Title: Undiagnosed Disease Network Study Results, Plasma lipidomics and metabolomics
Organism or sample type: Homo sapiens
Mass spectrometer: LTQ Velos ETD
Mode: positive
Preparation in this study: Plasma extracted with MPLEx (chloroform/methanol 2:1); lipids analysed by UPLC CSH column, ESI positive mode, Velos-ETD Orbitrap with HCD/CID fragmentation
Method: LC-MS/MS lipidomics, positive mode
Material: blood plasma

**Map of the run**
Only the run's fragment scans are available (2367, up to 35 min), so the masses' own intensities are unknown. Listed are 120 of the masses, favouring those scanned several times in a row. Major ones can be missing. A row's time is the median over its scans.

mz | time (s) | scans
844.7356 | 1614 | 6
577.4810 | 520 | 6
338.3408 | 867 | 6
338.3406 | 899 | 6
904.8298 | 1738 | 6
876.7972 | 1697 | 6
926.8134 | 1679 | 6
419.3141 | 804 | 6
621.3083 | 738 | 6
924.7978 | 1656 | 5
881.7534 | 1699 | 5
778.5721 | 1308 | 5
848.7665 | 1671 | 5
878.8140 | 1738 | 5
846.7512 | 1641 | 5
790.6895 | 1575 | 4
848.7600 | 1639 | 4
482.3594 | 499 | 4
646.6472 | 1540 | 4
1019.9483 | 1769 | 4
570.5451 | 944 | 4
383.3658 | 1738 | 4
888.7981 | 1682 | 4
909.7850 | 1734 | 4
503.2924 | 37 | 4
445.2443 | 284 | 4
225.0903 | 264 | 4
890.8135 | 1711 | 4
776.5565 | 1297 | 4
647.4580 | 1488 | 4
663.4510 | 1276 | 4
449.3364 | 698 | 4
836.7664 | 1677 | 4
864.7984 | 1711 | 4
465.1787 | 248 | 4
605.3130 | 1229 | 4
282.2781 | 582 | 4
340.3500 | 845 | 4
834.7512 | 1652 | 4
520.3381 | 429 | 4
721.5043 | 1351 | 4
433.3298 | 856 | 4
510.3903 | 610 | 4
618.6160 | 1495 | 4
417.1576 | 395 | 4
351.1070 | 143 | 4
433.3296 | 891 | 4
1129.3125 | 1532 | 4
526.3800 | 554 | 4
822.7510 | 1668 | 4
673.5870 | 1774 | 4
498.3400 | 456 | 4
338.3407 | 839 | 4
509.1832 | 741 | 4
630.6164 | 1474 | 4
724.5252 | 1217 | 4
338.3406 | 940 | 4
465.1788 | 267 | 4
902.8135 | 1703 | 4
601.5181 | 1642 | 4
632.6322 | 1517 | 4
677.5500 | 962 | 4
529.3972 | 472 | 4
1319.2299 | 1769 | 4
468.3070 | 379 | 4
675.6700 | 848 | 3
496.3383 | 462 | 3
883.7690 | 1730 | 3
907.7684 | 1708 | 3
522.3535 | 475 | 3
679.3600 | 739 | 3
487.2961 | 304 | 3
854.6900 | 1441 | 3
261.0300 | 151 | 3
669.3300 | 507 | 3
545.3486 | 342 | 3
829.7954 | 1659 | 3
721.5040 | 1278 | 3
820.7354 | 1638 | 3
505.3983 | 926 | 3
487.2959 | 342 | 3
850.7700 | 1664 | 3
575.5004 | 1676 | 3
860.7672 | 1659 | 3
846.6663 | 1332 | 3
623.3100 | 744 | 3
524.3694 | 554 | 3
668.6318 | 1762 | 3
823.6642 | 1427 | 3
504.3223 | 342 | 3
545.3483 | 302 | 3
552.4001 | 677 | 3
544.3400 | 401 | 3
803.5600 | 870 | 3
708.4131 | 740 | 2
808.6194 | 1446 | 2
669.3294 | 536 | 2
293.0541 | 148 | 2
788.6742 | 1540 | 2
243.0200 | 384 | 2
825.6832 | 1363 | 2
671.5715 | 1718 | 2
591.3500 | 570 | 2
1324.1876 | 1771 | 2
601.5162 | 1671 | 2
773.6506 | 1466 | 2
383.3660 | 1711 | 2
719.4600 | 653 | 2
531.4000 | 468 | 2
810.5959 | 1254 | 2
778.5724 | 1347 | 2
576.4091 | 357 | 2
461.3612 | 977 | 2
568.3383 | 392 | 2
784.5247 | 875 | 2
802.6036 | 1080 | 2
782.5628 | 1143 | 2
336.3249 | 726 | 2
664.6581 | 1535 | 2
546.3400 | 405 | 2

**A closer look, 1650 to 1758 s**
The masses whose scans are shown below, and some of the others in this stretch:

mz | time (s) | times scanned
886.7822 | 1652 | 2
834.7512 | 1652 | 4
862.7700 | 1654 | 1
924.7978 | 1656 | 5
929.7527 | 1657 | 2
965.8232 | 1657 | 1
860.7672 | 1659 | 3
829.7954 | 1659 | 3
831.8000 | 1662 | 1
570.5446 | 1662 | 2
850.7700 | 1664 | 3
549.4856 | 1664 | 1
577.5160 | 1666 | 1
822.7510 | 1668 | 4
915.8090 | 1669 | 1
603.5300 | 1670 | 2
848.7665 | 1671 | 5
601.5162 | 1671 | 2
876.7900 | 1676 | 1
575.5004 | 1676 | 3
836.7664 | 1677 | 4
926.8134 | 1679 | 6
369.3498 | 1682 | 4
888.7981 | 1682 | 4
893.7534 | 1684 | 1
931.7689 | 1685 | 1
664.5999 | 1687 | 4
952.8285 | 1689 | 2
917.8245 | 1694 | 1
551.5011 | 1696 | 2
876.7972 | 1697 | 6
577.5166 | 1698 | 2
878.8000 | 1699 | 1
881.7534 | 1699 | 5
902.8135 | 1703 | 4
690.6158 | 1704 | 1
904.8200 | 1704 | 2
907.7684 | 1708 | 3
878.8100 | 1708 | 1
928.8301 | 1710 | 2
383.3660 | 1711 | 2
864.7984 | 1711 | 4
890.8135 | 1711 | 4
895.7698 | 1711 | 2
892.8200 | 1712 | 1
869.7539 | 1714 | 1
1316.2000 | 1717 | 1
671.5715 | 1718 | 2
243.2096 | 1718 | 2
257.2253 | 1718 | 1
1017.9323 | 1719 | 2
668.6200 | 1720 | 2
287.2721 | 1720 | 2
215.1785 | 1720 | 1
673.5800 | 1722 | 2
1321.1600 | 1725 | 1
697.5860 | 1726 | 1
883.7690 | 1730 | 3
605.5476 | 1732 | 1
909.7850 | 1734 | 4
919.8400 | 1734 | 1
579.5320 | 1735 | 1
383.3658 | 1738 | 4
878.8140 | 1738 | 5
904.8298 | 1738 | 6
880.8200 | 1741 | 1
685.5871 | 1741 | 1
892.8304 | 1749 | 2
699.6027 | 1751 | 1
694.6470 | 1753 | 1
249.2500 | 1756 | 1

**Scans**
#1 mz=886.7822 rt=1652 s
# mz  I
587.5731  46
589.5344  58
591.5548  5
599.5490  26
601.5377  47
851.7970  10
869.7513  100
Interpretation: Ion formula probably C56H104NO6+.

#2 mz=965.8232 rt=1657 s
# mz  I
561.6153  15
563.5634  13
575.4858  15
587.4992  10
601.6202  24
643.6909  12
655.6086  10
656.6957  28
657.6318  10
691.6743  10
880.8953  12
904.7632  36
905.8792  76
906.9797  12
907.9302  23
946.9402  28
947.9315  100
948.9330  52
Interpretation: Ion formula probably C61H109N2O6+. Another ion of the same compound would help confirm this.

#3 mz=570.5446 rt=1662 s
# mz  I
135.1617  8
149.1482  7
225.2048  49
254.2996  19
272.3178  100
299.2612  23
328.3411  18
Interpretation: Ion formula probably C35H72NO4+. This scan alone may not settle the call.

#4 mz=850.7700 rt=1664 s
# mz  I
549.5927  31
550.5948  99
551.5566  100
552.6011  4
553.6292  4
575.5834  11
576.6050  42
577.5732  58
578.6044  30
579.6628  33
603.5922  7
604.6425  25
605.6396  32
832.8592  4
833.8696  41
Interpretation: Ion formula probably C53H102NO6+. The selected precursor is its M+2 isotope peak.

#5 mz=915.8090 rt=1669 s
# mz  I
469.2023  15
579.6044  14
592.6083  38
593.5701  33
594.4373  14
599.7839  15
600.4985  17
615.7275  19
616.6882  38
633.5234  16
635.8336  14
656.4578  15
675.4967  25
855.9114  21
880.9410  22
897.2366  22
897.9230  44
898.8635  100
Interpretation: Ion formula probably C57H107N2O6+. Another ion of the same compound would help confirm this.

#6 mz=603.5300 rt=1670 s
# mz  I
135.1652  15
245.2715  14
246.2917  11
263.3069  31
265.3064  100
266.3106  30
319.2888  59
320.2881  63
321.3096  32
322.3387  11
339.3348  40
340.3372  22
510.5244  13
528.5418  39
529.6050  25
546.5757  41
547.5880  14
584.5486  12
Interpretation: The ion is C39H71O4+. This scan alone may not settle the call.

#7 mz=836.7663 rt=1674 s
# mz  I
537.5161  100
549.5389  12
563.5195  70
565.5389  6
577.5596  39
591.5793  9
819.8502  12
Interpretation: The ion is C52H102NO6+. This scan alone may not settle the call.

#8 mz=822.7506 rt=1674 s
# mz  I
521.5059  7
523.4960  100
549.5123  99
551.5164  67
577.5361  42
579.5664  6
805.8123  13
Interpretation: Ion formula probably C51H100NO6+. Confidence 0.58.

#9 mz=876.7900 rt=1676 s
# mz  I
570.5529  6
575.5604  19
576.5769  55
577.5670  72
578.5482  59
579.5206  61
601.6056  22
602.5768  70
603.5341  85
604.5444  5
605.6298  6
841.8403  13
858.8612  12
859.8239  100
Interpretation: Ion formula probably C55H104NO6+. The selected precursor is its M+2 isotope peak.

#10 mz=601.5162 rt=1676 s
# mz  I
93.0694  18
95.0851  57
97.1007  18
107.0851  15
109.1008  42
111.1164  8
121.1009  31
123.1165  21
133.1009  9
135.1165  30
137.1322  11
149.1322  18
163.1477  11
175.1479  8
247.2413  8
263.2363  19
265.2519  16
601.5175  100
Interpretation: Ion formula probably C39H69O4+. Confidence 0.85.
Fragment ions: 93.0694: C7H9+; 95.0851: C7H11+; 97.1007: C7H13+; 107.0851: C8H11+; 109.1008: C8H13+; 111.1164: C8H15+; 121.1009: C9H13+; 123.1165: C9H15+; 133.1009: C10H13+; 135.1165: C10H15+; 137.1322: C10H17+; 149.1322: C11H17+; 163.1477: C12H19+; 175.1479: C13H19+; 247.2413: C18H31+; 263.2363: C18H31O+; 265.2519: C18H33O+; 601.5175: C39H69O4+ (precursor)

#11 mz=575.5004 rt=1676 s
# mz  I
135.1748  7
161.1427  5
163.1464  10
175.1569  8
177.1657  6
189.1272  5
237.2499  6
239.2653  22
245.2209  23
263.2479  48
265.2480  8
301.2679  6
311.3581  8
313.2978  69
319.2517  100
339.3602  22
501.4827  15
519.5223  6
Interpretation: The ion is C37H67O4+. This scan alone may not settle the call.

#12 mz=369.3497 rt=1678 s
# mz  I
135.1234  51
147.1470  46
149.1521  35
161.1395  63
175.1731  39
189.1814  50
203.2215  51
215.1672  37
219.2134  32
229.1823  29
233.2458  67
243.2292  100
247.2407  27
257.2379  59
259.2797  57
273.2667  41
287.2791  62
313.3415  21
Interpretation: Ion formula probably C27H45+. This scan alone may not settle the call. Much of the strong signal is not assigned to this ion.

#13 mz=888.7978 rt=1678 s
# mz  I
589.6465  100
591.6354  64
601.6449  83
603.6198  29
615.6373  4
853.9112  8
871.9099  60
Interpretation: Ion formula probably C56H106NO6+. This scan alone may not settle the call.

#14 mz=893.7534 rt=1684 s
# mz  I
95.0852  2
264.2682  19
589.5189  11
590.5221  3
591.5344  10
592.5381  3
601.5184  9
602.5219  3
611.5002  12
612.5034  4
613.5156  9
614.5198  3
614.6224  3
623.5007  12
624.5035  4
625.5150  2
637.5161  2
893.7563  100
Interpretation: The ion is C56H102NaO6+. Confidence 0.96. Class: Glycerolipids.
Fragment ions: 95.0852: C7H11+; 589.5189: C38H69O4+; 591.5344: C38H71O4+; 601.5184: C39H69O4+; 623.5007: C39H68NaO4+; 637.5161: C40H70NaO4+; 893.7563: C56H102NaO6+ (precursor)

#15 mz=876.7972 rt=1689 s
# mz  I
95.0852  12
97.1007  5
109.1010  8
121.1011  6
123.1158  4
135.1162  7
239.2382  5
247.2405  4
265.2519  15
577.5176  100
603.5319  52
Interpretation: triacylglycerol; TG 52:2; C55H102O6; [M+NH4]+.
Fragment ions: 95.0852: C7H11+; 97.1007: C7H13+; 109.1010: C8H13+; 121.1011: C9H13+; 123.1158: C9H15+; 135.1162: C10H15+; 247.2405: C18H31+; 265.2519: C18H33O+; 577.5176: C37H69O4+; 603.5319: C39H71O4+

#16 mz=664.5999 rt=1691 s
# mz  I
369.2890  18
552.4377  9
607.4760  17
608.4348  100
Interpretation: Ion formula probably C45H78NO2+. This scan alone may not settle the call. Much of the strong signal is not assigned to this ion.

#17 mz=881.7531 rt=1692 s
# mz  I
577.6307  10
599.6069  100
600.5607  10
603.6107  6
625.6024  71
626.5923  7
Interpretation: Elutes with scan 15, and together they fit one molecule, C55H102O6, as [M+NH4]+ there and [M+Na]+ here. That would make the ion C55H102NaO6+.
Fragment ions: 599.6069: C40H80NaO+

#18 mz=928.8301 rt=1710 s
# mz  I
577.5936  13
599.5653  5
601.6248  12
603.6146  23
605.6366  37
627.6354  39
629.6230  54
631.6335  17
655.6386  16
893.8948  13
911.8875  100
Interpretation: Ion formula probably C59H110NO6+.

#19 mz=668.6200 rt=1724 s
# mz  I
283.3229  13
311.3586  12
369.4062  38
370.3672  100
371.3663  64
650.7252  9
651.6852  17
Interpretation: Ion formula probably C41H82NO5+. This scan alone may not settle the call.

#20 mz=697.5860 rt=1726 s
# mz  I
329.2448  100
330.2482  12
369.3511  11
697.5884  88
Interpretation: Ion C47H78NaO2+, likely [M+Na]+ of C47H78O2; structure open. Confidence 0.95. Class: Steroids and steroid derivatives.
Fragment ions: 329.2448: C20H34NaO2+; 369.3511: C27H45+; 697.5884: C47H78NaO2+ (precursor)

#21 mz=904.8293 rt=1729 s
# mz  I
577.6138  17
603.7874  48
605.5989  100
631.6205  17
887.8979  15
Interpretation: Ion formula probably C57H110NO6+.

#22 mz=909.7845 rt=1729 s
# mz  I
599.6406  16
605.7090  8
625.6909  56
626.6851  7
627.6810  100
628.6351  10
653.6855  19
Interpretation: Ion C57H106NaO6+, likely [M+Na]+ of C57H106O6; structure open. Confidence 0.89. Class: Glycerolipids. This scan alone may not settle the call.
Fragment ions: 627.6810: C45H87+

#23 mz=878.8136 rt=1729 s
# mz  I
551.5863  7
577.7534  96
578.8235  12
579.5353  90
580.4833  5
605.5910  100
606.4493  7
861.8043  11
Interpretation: Ion formula probably C55H108NO6+.

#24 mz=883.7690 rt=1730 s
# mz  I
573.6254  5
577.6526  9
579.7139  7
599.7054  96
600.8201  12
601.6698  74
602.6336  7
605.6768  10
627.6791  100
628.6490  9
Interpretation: The ion is C55H104NaO6+. This scan alone may not settle the call.

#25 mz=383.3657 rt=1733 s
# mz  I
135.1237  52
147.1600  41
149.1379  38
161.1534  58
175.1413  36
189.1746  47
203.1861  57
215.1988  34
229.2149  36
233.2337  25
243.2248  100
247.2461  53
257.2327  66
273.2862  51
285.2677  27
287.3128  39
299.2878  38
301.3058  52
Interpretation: The ion is C28H47+. This scan alone may not settle the call. Much of the strong signal is not assigned to this ion.

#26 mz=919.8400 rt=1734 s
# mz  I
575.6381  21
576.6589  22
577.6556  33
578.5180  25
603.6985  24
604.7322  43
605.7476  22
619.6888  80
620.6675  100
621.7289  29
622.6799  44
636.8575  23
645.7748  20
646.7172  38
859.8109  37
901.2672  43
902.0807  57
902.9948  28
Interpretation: Ion formula probably C57H111N2O6+. Another ion of the same compound would help confirm this.

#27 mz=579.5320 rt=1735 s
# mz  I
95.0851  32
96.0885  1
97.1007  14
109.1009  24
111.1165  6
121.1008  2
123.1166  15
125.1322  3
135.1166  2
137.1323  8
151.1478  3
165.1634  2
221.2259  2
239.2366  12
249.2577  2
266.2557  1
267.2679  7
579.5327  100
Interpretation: Ion formula probably C37H71O4+.
Fragment ions: 95.0851: C7H11+; 97.1007: C7H13+; 109.1009: C8H13+; 111.1165: C8H15+; 121.1008: C9H13+; 123.1166: C9H15+; 125.1322: C9H17+; 135.1166: C10H15+; 137.1323: C10H17+; 151.1478: C11H19+; 165.1634: C12H21+; 221.2259: C16H29+; 239.2366: C16H31O+; 249.2577: C18H33+; 267.2679: C18H35O+; 579.5327: C37H71O4+ (precursor)

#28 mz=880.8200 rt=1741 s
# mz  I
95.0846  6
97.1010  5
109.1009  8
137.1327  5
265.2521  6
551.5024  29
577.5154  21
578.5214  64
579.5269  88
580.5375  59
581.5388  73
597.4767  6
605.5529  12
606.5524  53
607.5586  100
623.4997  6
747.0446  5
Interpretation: Ion formula probably C55H108NO6+. The selected precursor is its M+2 isotope peak.

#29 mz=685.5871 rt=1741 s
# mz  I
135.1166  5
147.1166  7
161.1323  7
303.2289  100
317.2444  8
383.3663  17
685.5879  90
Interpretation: [M+Na]+ of C46H78O2; a weak lead is SE 28:1/18:2, CCCCCC=CCC=CCCCCCCCC(=O)OC1CCC2(C)C(=CCC3C2CCC2(C)C(C(C)CCC(C)C(C)C)CCC32)C1 or something close to it. Confidence 0.54. Class: Steroids and steroid derivatives.
Fragment ions: 135.1166: C10H15+; 147.1166: C11H15+; 161.1323: C12H17+; 303.2289: C18H32NaO2+; 317.2444: C19H34NaO2+; 383.3663: C28H47+; 685.5879: C46H78NaO2+ (precursor)

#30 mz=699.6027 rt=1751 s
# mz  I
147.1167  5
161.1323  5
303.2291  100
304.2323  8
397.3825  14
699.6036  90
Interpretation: Likely SE 29:1/18:2, CCCCCC=CCC=CCCCCCCCC(=O)OC1CCC2(C)C(=CCC3C2CCC2(C)C(C(C)CCC(CC)C(C)C)CCC32)C1 or a close isomer (C47H80O2, [M+Na]+). Confidence 0.79. Class: Steroids and steroid derivatives.
Fragment ions: 147.1167: C11H15+; 161.1323: C12H17+; 303.2291: C18H32NaO2+; 397.3825: C29H49+; 699.6036: C47H80NaO2+ (precursor)

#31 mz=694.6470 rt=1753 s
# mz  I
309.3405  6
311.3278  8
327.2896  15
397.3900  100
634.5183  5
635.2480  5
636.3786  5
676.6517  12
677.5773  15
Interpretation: Comes out with scan 30, and the two masses fit one molecule, C47H80O2, as [M+Na]+ there and [M+NH4]+ here. The ion is then C47H84NO2+.

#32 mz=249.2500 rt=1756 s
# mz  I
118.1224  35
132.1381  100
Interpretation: Unassigned.

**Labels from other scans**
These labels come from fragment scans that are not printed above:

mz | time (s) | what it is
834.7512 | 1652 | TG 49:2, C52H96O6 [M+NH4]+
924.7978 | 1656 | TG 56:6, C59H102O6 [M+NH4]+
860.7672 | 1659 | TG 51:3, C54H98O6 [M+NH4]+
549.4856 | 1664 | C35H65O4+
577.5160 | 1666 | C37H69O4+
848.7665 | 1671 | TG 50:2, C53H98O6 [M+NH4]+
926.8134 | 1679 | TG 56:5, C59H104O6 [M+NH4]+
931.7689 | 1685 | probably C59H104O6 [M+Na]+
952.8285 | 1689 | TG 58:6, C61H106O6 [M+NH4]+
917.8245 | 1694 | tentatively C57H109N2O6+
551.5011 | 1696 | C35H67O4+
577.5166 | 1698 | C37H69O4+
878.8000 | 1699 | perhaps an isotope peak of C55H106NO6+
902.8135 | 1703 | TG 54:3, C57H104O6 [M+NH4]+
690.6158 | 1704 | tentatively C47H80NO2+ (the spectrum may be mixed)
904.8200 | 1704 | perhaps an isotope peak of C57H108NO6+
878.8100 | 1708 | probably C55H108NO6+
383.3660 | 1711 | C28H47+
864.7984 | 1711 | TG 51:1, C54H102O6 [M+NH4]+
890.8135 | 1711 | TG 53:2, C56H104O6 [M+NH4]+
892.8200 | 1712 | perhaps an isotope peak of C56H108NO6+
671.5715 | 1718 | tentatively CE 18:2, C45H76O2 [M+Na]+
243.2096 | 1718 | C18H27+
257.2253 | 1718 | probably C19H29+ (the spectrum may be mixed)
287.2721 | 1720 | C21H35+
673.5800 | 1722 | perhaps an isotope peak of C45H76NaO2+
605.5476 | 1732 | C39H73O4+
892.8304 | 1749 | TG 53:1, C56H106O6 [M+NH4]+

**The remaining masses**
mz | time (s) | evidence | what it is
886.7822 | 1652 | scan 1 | tentatively C56H104NO6+
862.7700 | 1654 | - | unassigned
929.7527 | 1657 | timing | probably [M+Na]+ of the molecule that gives 924.7978 (TG 56:6)
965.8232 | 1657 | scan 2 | tentatively C61H109N2O6+
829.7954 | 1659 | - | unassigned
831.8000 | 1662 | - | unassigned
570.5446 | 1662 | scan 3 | tentatively C35H72NO4+
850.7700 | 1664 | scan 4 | perhaps an isotope peak of C53H102NO6+
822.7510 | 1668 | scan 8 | tentatively C51H100NO6+
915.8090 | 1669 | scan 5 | tentatively C57H107N2O6+
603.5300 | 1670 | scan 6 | probably C39H71O4+
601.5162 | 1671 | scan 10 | tentatively C39H69O4+
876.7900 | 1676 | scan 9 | perhaps an isotope peak of C55H104NO6+
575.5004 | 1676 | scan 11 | probably C37H67O4+
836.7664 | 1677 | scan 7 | probably C52H102NO6+
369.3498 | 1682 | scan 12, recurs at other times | tentatively C27H45+ (the spectrum may be mixed) (perhaps background, or a peak's tail)
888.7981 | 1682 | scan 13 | tentatively C56H106NO6+
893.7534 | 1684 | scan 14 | C56H102NaO6+
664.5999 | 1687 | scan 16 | tentatively C45H78NO2+ (the spectrum may be mixed)
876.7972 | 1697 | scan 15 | TG 52:2, C55H102O6 [M+NH4]+
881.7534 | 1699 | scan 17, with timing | probably [M+Na]+ of the molecule that gives 876.7972 (TG 52:2)
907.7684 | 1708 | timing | probably [M+Na]+ of the molecule that gives 902.8135 (TG 54:3)
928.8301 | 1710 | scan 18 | tentatively C59H110NO6+
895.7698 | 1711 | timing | probably [M+Na]+ of the molecule that gives 890.8135 (TG 53:2)
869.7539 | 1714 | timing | probably [M+Na]+ of the molecule that gives 864.7984 (TG 51:1)
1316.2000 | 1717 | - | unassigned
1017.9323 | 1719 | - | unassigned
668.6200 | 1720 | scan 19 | tentatively C41H82NO5+
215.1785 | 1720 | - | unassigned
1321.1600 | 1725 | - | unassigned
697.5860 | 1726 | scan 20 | probably C47H78O2 [M+Na]+
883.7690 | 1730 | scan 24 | probably C55H104NaO6+
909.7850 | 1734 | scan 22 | probably C57H106O6 [M+Na]+
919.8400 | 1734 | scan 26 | tentatively C57H111N2O6+
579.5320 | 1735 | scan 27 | tentatively C37H71O4+
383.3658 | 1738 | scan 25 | probably C28H47+ (the spectrum may be mixed)
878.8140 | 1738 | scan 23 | tentatively C55H108NO6+
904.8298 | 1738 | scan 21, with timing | probably [M+NH4]+ of the molecule that gives 909.7850 (C57H106O6)
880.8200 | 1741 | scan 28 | perhaps an isotope peak of C55H108NO6+
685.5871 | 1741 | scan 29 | tentatively SE 28:1/18:2 or an isomer, C46H78O2 [M+Na]+
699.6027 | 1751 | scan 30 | likely SE 29:1/18:2 or an isomer, C47H80O2 [M+Na]+
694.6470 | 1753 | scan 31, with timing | probably [M+NH4]+ of the molecule that gives 699.6027 (likely SE 29:1/18:2 or an isomer)
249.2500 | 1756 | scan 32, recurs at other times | unassigned (perhaps background, or a peak's tail)

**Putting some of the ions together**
- At 1656 s, 2 masses probably come from one molecule, TG 56:6 (C59H102O6): 924.7978 [M+NH4]+ and 929.7527 [M+Na]+.
- At 1697 s, 2 masses probably come from one molecule, TG 52:2 (C55H102O6): 876.7972 [M+NH4]+ and 881.7534 [M+Na]+.
- At 1703 s, 2 masses probably come from one molecule, TG 54:3 (C57H104O6): 902.8135 [M+NH4]+ and 907.7684 [M+Na]+.
- At 1711 s, 2 masses probably come from one molecule, TG 51:1 (C54H102O6): 864.7984 [M+NH4]+ and 869.7539 [M+Na]+.
- At 1711 s, 2 masses probably come from one molecule, TG 53:2 (C56H104O6): 890.8135 [M+NH4]+ and 895.7698 [M+Na]+.
- At 1734 s, 2 masses probably come from one molecule, C57H106O6: 909.7850 [M+Na]+ and 904.8298 [M+NH4]+.
- At 1751 s, 2 masses probably come from one molecule, likely SE 29:1/18:2 or an isomer (C47H80O2): 699.6027 [M+Na]+ and 694.6470 [M+NH4]+.